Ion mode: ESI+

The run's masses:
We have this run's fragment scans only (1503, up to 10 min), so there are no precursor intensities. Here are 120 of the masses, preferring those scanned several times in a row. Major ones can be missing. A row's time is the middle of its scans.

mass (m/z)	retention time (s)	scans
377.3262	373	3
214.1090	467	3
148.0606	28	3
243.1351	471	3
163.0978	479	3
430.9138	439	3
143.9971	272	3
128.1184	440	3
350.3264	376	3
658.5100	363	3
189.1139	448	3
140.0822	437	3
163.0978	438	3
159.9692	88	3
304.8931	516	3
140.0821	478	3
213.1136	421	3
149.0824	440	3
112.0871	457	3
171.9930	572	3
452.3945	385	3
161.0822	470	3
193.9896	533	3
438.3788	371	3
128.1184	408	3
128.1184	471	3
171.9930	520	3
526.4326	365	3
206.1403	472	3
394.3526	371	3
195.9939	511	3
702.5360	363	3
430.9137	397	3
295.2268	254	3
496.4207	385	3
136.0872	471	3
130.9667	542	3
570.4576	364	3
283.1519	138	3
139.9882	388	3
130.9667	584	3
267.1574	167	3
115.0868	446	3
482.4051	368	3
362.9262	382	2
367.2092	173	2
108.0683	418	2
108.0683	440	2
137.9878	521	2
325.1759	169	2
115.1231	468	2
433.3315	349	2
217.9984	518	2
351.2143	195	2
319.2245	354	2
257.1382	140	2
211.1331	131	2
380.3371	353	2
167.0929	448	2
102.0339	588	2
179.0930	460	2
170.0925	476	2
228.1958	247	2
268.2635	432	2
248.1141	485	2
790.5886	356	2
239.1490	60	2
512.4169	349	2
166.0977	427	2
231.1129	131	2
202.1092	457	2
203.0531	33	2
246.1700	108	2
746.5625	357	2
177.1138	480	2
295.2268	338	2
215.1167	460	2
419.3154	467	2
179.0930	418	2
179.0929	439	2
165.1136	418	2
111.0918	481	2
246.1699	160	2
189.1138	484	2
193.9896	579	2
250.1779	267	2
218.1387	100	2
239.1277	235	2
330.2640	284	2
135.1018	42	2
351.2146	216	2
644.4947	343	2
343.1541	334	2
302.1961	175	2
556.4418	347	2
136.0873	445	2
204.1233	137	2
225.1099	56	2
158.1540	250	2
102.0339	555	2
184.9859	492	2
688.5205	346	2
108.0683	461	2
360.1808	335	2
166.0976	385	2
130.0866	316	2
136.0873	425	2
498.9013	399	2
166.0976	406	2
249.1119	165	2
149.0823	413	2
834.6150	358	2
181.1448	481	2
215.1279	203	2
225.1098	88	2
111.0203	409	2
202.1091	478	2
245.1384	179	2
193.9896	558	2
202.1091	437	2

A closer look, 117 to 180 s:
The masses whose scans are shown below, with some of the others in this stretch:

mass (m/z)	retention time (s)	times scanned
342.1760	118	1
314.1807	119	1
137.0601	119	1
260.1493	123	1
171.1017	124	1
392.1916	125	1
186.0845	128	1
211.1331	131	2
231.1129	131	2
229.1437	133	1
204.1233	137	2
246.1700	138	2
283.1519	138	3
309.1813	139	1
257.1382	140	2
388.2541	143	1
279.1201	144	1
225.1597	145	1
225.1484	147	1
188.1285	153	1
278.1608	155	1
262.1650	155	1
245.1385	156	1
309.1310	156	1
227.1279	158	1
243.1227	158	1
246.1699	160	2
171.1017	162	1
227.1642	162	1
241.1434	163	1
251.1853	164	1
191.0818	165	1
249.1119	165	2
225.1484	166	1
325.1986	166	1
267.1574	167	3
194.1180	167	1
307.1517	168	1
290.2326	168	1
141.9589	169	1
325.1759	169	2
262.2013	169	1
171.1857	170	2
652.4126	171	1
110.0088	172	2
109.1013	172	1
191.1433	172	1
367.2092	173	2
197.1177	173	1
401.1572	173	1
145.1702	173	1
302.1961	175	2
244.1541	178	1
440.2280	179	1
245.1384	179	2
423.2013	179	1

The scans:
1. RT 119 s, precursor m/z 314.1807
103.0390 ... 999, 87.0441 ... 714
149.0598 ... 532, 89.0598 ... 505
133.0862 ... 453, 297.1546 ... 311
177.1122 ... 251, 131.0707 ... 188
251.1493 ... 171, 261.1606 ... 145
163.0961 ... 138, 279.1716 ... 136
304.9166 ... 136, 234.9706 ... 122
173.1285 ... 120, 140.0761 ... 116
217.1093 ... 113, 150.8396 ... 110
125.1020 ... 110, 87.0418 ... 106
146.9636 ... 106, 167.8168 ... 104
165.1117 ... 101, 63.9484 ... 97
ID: Tentative composition C12H28NO8+.
Peak formulas, by exact mass: 87.0441: C4H7O2+; 89.0598: C4H9O2+; 103.0390: C4H7O3+; 131.0707: C6H11O3+; 133.0862: C6H13O3+; 149.0598: C9H9O2+; 163.0961: C7H15O4+; 165.1117: C7H17O4+; 177.1122: C8H17O4+; 251.1493: C11H23O6+ (loss of CH5NO2); 297.1546: C12H25O8+ (loss of NH3)

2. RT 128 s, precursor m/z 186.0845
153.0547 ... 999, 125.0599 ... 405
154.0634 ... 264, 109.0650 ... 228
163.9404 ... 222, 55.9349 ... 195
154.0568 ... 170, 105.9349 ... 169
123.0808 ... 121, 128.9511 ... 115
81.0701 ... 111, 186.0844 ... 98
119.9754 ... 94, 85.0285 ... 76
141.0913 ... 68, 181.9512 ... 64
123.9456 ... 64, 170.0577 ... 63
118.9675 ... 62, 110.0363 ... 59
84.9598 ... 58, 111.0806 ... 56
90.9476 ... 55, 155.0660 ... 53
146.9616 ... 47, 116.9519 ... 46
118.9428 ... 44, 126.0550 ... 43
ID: Likely formula C9H12O4 ([M+H]+, ion C9H13O4+). The selected precursor is its M+1 isotope peak.

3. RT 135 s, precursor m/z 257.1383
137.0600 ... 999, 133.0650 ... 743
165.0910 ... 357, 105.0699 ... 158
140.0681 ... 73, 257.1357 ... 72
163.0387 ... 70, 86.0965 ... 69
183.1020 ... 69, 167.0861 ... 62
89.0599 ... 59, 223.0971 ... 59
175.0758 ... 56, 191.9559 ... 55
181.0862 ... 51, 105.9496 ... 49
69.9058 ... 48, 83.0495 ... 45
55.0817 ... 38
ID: [M+H]+ of C13H20O5; best candidate, uncertain: 2-[4-(3-Hydroxypropyl)-2-methoxyphenoxy]-1,3-propanediol, COc1cc(CCCO)ccc1OC(CO)CO.
Ranked candidates for C13H20O5 [M+H]+: 0.63 2-[4-(3-Hydroxypropyl)-2-methoxyphenoxy]-1,3-propanediol, COc1cc(CCCO)ccc1OC(CO)CO; 0.37 not listed
Peak formulas, by exact mass: 83.0495: C5H7O+; 89.0599: C4H9O2+; 105.0699: C8H9+; 133.0650: C9H9O+; 137.0600: C8H9O2+; 165.0910: C10H13O2+ (loss of C3H8O3); 167.0861: C13H11+; 175.0758: C11H11O2+; 181.0862: C10H13O3+ (loss of C3H8O2); 183.1020: C10H15O3+ (loss of C3H6O2); 223.0971: C12H15O4+; 257.1357: precursor

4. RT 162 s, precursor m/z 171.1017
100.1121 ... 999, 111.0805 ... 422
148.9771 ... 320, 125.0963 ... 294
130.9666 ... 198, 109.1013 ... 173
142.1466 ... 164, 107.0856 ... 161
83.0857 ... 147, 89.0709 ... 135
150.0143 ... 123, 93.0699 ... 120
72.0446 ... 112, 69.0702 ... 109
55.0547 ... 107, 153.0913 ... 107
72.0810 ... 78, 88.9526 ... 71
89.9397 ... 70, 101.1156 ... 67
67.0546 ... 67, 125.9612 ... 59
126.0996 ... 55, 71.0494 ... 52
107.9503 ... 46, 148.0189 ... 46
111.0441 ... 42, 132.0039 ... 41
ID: Likely formula C9H14O3 ([M+H]+, ion C9H15O3+). Some main peaks are unassigned, so the spectrum may be mixed.

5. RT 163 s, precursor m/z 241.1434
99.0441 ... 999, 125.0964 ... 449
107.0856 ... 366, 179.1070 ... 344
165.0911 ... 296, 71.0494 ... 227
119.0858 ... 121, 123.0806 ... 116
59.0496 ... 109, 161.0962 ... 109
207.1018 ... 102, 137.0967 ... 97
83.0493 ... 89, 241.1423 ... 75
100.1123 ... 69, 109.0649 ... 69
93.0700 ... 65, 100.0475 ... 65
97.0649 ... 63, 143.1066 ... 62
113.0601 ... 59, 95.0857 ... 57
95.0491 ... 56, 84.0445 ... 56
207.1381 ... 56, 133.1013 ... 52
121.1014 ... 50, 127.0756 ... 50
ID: Likely formula C13H20O4 ([M+H]+, ion C13H21O4+).
Ranked candidates for C13H20O4 [M+H]+: 0.13 6,6-dimethylundecane-2,5,7,10-tetrone, CC(=O)CCC(=O)C(C)(C)C(=O)CCC(C)=O (in silico); 0.08 tridecane-2,5,9,12-tetrone, CC(=O)CCC(=O)CCCC(=O)CCC(C)=O; 0.03 CC12CCC3(OO1)C(C)(C)CCC(=O)C3(C)O2; 0.76 not listed
Peak formulas, by exact mass: 59.0496: C3H7O+; 71.0494: C4H7O+; 83.0493: C5H7O+; 93.0700: C7H9+; 95.0491: C6H7O+; 95.0857: C7H11+; 97.0649: C6H9O+; 99.0441: C5H7O2+; 107.0856: C8H11+; 109.0649: C7H9O+; 113.0601: C6H9O2+; 119.0858: C9H11+; 121.1014: C9H13+; 123.0806: C8H11O+; 125.0964: C8H13O+; 127.0756: C7H11O2+; 133.1013: C10H13+; 137.0967: C9H13O+; 143.1066: C8H15O2+ (loss of C5H6O2); 161.0962: C11H13O+; 165.0911: C10H13O2+ (loss of C3H8O2); 179.1070: C11H15O2+ (loss of C2H6O2); 207.1018: C12H15O3+; 241.1423: precursor

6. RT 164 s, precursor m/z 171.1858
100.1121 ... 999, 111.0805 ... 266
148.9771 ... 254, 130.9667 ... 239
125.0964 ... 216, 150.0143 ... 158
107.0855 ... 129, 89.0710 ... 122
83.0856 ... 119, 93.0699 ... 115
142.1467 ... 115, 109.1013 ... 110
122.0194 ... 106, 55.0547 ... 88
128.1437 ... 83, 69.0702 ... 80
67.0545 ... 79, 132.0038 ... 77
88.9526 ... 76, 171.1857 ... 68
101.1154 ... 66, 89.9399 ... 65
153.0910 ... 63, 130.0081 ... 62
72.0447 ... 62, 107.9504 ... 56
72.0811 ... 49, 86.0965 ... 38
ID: Likely formula C10H22N2 ([M+H]+, ion C10H23N2+). Some main peaks are unassigned, so the spectrum may be mixed.

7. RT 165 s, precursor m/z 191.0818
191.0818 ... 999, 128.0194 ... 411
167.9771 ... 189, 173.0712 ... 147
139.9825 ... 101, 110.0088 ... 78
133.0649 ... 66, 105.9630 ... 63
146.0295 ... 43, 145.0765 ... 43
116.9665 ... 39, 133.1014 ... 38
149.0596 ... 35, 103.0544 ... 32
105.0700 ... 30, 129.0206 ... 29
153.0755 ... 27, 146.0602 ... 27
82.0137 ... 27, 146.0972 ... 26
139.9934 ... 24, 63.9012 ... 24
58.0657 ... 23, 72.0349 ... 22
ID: Tentative composition C10H11N2O2+. A better scan would help confirm this.

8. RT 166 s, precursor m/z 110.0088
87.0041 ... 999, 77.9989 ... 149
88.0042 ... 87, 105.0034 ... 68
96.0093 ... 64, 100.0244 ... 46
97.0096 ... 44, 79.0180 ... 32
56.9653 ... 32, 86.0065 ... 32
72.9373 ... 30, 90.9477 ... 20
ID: Likely magnesium adduct ion: MgC3H4NO2+.

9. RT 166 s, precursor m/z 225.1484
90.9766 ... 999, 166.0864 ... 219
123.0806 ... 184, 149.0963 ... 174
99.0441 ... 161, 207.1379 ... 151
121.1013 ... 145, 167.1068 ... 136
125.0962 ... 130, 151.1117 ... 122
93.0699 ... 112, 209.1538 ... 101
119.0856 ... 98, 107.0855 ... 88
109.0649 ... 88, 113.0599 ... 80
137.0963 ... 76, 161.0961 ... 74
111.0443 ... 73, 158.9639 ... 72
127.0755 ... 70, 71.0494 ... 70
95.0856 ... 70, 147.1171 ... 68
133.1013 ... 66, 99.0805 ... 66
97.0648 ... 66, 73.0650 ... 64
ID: Likely formula C13H20O3 ([M+H]+, ion C13H21O3+).

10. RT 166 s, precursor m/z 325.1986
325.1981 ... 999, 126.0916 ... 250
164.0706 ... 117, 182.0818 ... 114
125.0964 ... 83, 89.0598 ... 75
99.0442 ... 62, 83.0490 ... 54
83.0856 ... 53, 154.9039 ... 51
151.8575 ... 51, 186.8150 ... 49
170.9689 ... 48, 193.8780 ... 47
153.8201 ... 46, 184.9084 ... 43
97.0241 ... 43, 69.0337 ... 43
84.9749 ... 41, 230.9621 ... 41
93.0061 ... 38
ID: Small ions: 126.0916 C7H12NO+, 125.0964 C8H13O+, 99.0442 C5H7O2+, 89.0598 C4H9O2+, 83.0856 C6H11+, 83.0490 C5H7O+, 69.0337 C4H5O+.

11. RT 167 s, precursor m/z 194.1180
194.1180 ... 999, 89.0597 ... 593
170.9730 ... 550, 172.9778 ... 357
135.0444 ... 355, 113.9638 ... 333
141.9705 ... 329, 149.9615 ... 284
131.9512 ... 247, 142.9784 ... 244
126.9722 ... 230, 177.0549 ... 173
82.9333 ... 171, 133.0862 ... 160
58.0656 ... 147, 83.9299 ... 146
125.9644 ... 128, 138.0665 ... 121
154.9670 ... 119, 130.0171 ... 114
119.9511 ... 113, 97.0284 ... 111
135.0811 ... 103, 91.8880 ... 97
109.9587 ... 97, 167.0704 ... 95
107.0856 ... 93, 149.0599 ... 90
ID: Tentative composition C11H16NO2+. A better scan would help confirm this. Some main peaks are unassigned, so the spectrum may be mixed.

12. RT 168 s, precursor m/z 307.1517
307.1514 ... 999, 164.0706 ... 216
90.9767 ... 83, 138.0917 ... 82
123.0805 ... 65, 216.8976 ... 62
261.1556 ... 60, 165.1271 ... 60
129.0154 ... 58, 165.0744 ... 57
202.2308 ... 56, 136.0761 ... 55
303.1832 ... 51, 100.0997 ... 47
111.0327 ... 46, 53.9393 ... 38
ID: Tentative composition C15H24NaO5+. A better scan would help confirm this.

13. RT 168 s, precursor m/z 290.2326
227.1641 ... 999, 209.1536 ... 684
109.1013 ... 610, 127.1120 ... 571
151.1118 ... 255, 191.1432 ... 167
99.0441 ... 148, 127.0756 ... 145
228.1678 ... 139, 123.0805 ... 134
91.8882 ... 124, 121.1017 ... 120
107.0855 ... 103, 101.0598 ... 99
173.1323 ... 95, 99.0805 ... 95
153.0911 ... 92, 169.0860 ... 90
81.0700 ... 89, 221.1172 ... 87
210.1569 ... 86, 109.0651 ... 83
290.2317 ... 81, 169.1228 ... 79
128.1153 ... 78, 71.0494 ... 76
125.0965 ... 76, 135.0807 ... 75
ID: Likely formula C15H28O4 ([M+NH4]+, ion C15H32NO4+).
Peak formulas, by exact mass: 71.0494: C4H7O+; 81.0700: C6H9+; 99.0441: C5H7O2+; 99.0805: C6H11O+; 101.0598: C5H9O2+; 107.0855: C8H11+; 109.0651: C7H9O+; 109.1013: C8H13+; 121.1017: C9H13+; 123.0805: C8H11O+; 125.0965: C8H13O+; 127.0756: C7H11O2+; 127.1120: C8H15O+; 135.0807: C9H11O+; 151.1118: C10H15O+; 153.0911: C9H13O2+; 173.1323: C13H17+; 191.1432: C13H19O+; 209.1536: C13H21O2+; 227.1641: C13H23O3+; 290.2317: precursor

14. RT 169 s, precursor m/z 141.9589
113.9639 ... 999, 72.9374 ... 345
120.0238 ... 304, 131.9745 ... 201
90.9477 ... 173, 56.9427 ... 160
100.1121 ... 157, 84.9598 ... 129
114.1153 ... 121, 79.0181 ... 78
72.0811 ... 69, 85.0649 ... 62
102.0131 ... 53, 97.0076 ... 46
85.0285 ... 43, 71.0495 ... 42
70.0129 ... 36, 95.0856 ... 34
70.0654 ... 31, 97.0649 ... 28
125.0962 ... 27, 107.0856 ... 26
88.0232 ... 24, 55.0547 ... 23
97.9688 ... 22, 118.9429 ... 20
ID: Reads as inorganic or metal-containing ion.

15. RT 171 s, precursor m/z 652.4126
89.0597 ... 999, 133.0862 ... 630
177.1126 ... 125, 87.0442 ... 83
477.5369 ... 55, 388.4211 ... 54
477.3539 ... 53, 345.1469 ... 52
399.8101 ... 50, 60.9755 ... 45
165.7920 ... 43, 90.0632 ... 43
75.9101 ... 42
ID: Likely HO-PEG14-OH, OCCOCCOCCOCCOCCOCCOCCOCCOCCOCCOCCOCCOCCOCCO (C28H58O15, [M+NH4]+). Class: Organooxygen compounds.
Ranked candidates for C28H58O15 [M+NH4]+: 0.84 HO-PEG14-OH, OCCOCCOCCOCCOCCOCCOCCOCCOCCOCCOCCOCCOCCOCCO; 0.16 not listed
Peak formulas, by exact mass: 87.0442: C4H7O2+; 89.0597: C4H9O2+ from *CCOCCO; 133.0862: C6H13O3+ from *CCOCCOCCO; 177.1126: C8H17O4+ from *CCOCCOCCOCCO

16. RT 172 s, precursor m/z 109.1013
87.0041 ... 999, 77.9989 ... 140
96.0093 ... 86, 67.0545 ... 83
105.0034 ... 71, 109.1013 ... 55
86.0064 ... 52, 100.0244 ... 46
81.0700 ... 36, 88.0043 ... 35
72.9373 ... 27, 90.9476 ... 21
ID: Ion formula C8H13+; adduct and structure open. A better scan would help confirm this. Some main peaks are unassigned, so the spectrum may be mixed.

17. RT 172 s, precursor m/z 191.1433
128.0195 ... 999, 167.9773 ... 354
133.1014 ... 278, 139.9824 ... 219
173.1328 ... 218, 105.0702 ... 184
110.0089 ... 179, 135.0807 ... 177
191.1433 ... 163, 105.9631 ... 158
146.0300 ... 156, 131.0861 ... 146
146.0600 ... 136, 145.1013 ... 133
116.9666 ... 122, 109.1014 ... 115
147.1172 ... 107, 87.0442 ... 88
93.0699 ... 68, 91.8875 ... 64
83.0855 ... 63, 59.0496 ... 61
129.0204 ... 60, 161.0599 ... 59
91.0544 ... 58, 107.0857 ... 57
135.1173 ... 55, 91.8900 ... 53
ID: Ion formula C13H19O+; adduct and structure open. Some main peaks are unassigned, so the spectrum may be mixed.

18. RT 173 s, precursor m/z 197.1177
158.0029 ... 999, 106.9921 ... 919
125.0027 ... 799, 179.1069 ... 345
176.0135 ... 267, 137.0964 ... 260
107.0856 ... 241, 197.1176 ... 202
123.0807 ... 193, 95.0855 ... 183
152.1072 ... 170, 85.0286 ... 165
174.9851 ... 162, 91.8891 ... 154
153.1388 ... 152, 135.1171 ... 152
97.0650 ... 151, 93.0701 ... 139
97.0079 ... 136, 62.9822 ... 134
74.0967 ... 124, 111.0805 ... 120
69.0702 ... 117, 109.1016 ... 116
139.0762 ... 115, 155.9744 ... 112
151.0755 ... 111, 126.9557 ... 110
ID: Ion formula C11H17O3+; adduct and structure open. A better scan would help confirm this. Some main peaks are unassigned, so the spectrum may be mixed.

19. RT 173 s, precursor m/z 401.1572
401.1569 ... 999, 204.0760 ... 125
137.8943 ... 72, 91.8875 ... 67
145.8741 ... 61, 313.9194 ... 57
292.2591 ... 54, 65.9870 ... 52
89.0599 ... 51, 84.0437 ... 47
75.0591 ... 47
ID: Tentative composition C20H26NaO7+.

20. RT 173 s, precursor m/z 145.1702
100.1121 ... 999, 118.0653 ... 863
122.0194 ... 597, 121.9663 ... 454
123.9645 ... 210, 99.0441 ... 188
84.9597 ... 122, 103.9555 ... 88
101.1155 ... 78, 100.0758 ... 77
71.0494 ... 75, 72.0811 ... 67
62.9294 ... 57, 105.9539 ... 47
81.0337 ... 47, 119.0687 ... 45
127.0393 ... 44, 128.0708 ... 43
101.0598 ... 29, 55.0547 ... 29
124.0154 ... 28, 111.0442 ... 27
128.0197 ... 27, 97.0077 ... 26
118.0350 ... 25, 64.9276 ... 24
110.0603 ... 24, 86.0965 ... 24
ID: Likely formula C8H20N2 ([M+H]+, ion C8H21N2+). Some main peaks are unassigned, so the spectrum may be mixed.

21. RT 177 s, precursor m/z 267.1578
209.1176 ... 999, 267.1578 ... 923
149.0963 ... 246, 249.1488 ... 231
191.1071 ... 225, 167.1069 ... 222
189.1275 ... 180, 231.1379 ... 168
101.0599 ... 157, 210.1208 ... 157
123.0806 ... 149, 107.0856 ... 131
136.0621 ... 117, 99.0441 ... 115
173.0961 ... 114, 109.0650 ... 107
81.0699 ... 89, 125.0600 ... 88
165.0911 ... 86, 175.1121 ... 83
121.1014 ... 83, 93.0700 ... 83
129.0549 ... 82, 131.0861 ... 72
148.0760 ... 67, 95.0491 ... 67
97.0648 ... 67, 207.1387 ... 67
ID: Precursor loses 2 H2O to 231.1379. Small ions: 149.0963 C10H13O+, 136.0621 C5H6N5+, 131.0861 C10H11+, 129.0549 C6H9O3+, 125.0600 C7H9O2+, 123.0806 C8H11O+, 121.1014 C9H13+, 109.0650 C7H9O+, 107.0856 C8H11+, 101.0599 C5H9O2+, 99.0441 C5H7O2+, 97.0648 C6H9O+, 95.0491 C6H7O+, 93.0700 C7H9+, 81.0699 C6H9+. Ranked ion formulas (unconfirmed): C13H24NaO4+ 0.09.

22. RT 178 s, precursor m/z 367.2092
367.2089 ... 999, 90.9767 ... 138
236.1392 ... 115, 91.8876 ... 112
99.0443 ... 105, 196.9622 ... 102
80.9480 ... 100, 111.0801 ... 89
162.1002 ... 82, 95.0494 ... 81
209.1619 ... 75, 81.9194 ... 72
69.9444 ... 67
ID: Tentative composition C18H32NaO6+. A better scan would help confirm this.

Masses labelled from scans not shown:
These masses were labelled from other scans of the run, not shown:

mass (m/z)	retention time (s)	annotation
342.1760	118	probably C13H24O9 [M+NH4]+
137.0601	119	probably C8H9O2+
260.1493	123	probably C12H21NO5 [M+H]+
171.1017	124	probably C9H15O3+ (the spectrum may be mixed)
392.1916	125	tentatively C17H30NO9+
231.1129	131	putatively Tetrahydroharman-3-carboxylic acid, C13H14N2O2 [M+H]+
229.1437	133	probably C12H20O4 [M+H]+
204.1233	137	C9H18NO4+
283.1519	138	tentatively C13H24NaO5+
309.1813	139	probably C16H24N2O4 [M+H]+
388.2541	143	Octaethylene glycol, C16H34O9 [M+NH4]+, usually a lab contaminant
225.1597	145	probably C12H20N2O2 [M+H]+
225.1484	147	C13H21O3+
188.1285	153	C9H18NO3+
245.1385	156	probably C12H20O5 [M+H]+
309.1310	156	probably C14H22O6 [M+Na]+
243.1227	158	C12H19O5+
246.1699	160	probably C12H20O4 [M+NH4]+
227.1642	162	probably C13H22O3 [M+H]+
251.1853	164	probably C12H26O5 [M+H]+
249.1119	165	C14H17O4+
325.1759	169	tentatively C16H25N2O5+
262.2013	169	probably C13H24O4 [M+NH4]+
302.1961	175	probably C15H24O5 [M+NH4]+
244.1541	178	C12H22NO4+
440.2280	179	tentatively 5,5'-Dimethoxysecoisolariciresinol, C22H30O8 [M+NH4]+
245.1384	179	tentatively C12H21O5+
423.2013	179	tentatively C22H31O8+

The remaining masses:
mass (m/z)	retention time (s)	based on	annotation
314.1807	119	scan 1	tentatively C12H28NO8+
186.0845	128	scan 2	perhaps an isotope peak of C9H13O4+
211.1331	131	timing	probably [M+H-H2O]+ of the molecule that gives 229.1437 (C12H20O4)
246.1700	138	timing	probably [M+NH4]+ of the molecule that gives 229.1437 (C12H20O4)
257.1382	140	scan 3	tentatively 2-[4-(3-Hydroxypropyl)-2-methoxyphenoxy]-1,3-propanediol, C13H20O5 [M+H]+
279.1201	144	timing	probably [M+Na]+ of the molecule that gives 257.1382 (C13H20O5)
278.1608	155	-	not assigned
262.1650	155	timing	probably [M+NH4]+ of the molecule that gives 245.1385 (C12H20O5)
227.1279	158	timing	probably [M+H-H2O]+ of the molecule that gives 245.1385 (C12H20O5)
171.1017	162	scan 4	probably C9H14O3 [M+H]+ (the spectrum may be mixed)
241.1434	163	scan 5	probably C13H20O4 [M+H]+
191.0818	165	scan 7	tentatively C10H11N2O2+
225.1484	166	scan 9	probably C13H20O3 [M+H]+
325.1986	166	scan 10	not assigned
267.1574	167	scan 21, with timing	probably [M+Na]+ of the molecule that gives 262.2013 (C13H24O4)
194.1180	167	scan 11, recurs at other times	tentatively C11H16NO2+ (the spectrum may be mixed) (perhaps background, or a peak's tail)
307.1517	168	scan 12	tentatively C15H24NaO5+
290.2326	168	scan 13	probably C15H28O4 [M+NH4]+
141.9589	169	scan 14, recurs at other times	probably an inorganic or metal-containing ion (perhaps background, or a peak's tail)
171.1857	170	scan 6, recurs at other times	probably C10H22N2 [M+H]+ (the spectrum may be mixed) (perhaps background, or a peak's tail)
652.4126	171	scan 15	likely HO-PEG14-OH, C28H58O15 [M+NH4]+, usually a lab contaminant
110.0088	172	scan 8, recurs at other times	probably a magnesium adduct ion (perhaps background, or a peak's tail)
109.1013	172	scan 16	probably C8H13+ (the spectrum may be mixed)
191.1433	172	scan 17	probably C13H19O+ (the spectrum may be mixed)
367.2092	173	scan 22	tentatively C18H32NaO6+
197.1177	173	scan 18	probably C11H17O3+ (the spectrum may be mixed)
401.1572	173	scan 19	tentatively C20H26NaO7+
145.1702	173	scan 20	probably C8H20N2 [M+H]+ (the spectrum may be mixed)

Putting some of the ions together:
- At 133 s, 3 masses probably come from one molecule, C12H20O4: 229.1437 [M+H]+, 246.1700 [M+NH4]+ and 211.1331 [M+H-H2O]+.
- At 140 s, 2 masses probably come from one molecule, tentatively 2-[4-(3-Hydroxypropyl)-2-methoxyphenoxy]-1,3-propanediol (C13H20O5): 257.1382 [M+H]+ and 279.1201 [M+Na]+.
- At 156 s, 3 masses probably come from one molecule, C12H20O5: 245.1385 [M+H]+, 262.1650 [M+NH4]+ and 227.1279 [M+H-H2O]+.
- At 169 s, 2 masses probably come from one molecule, C13H24O4: 262.2013 [M+NH4]+ and 267.1574 [M+Na]+.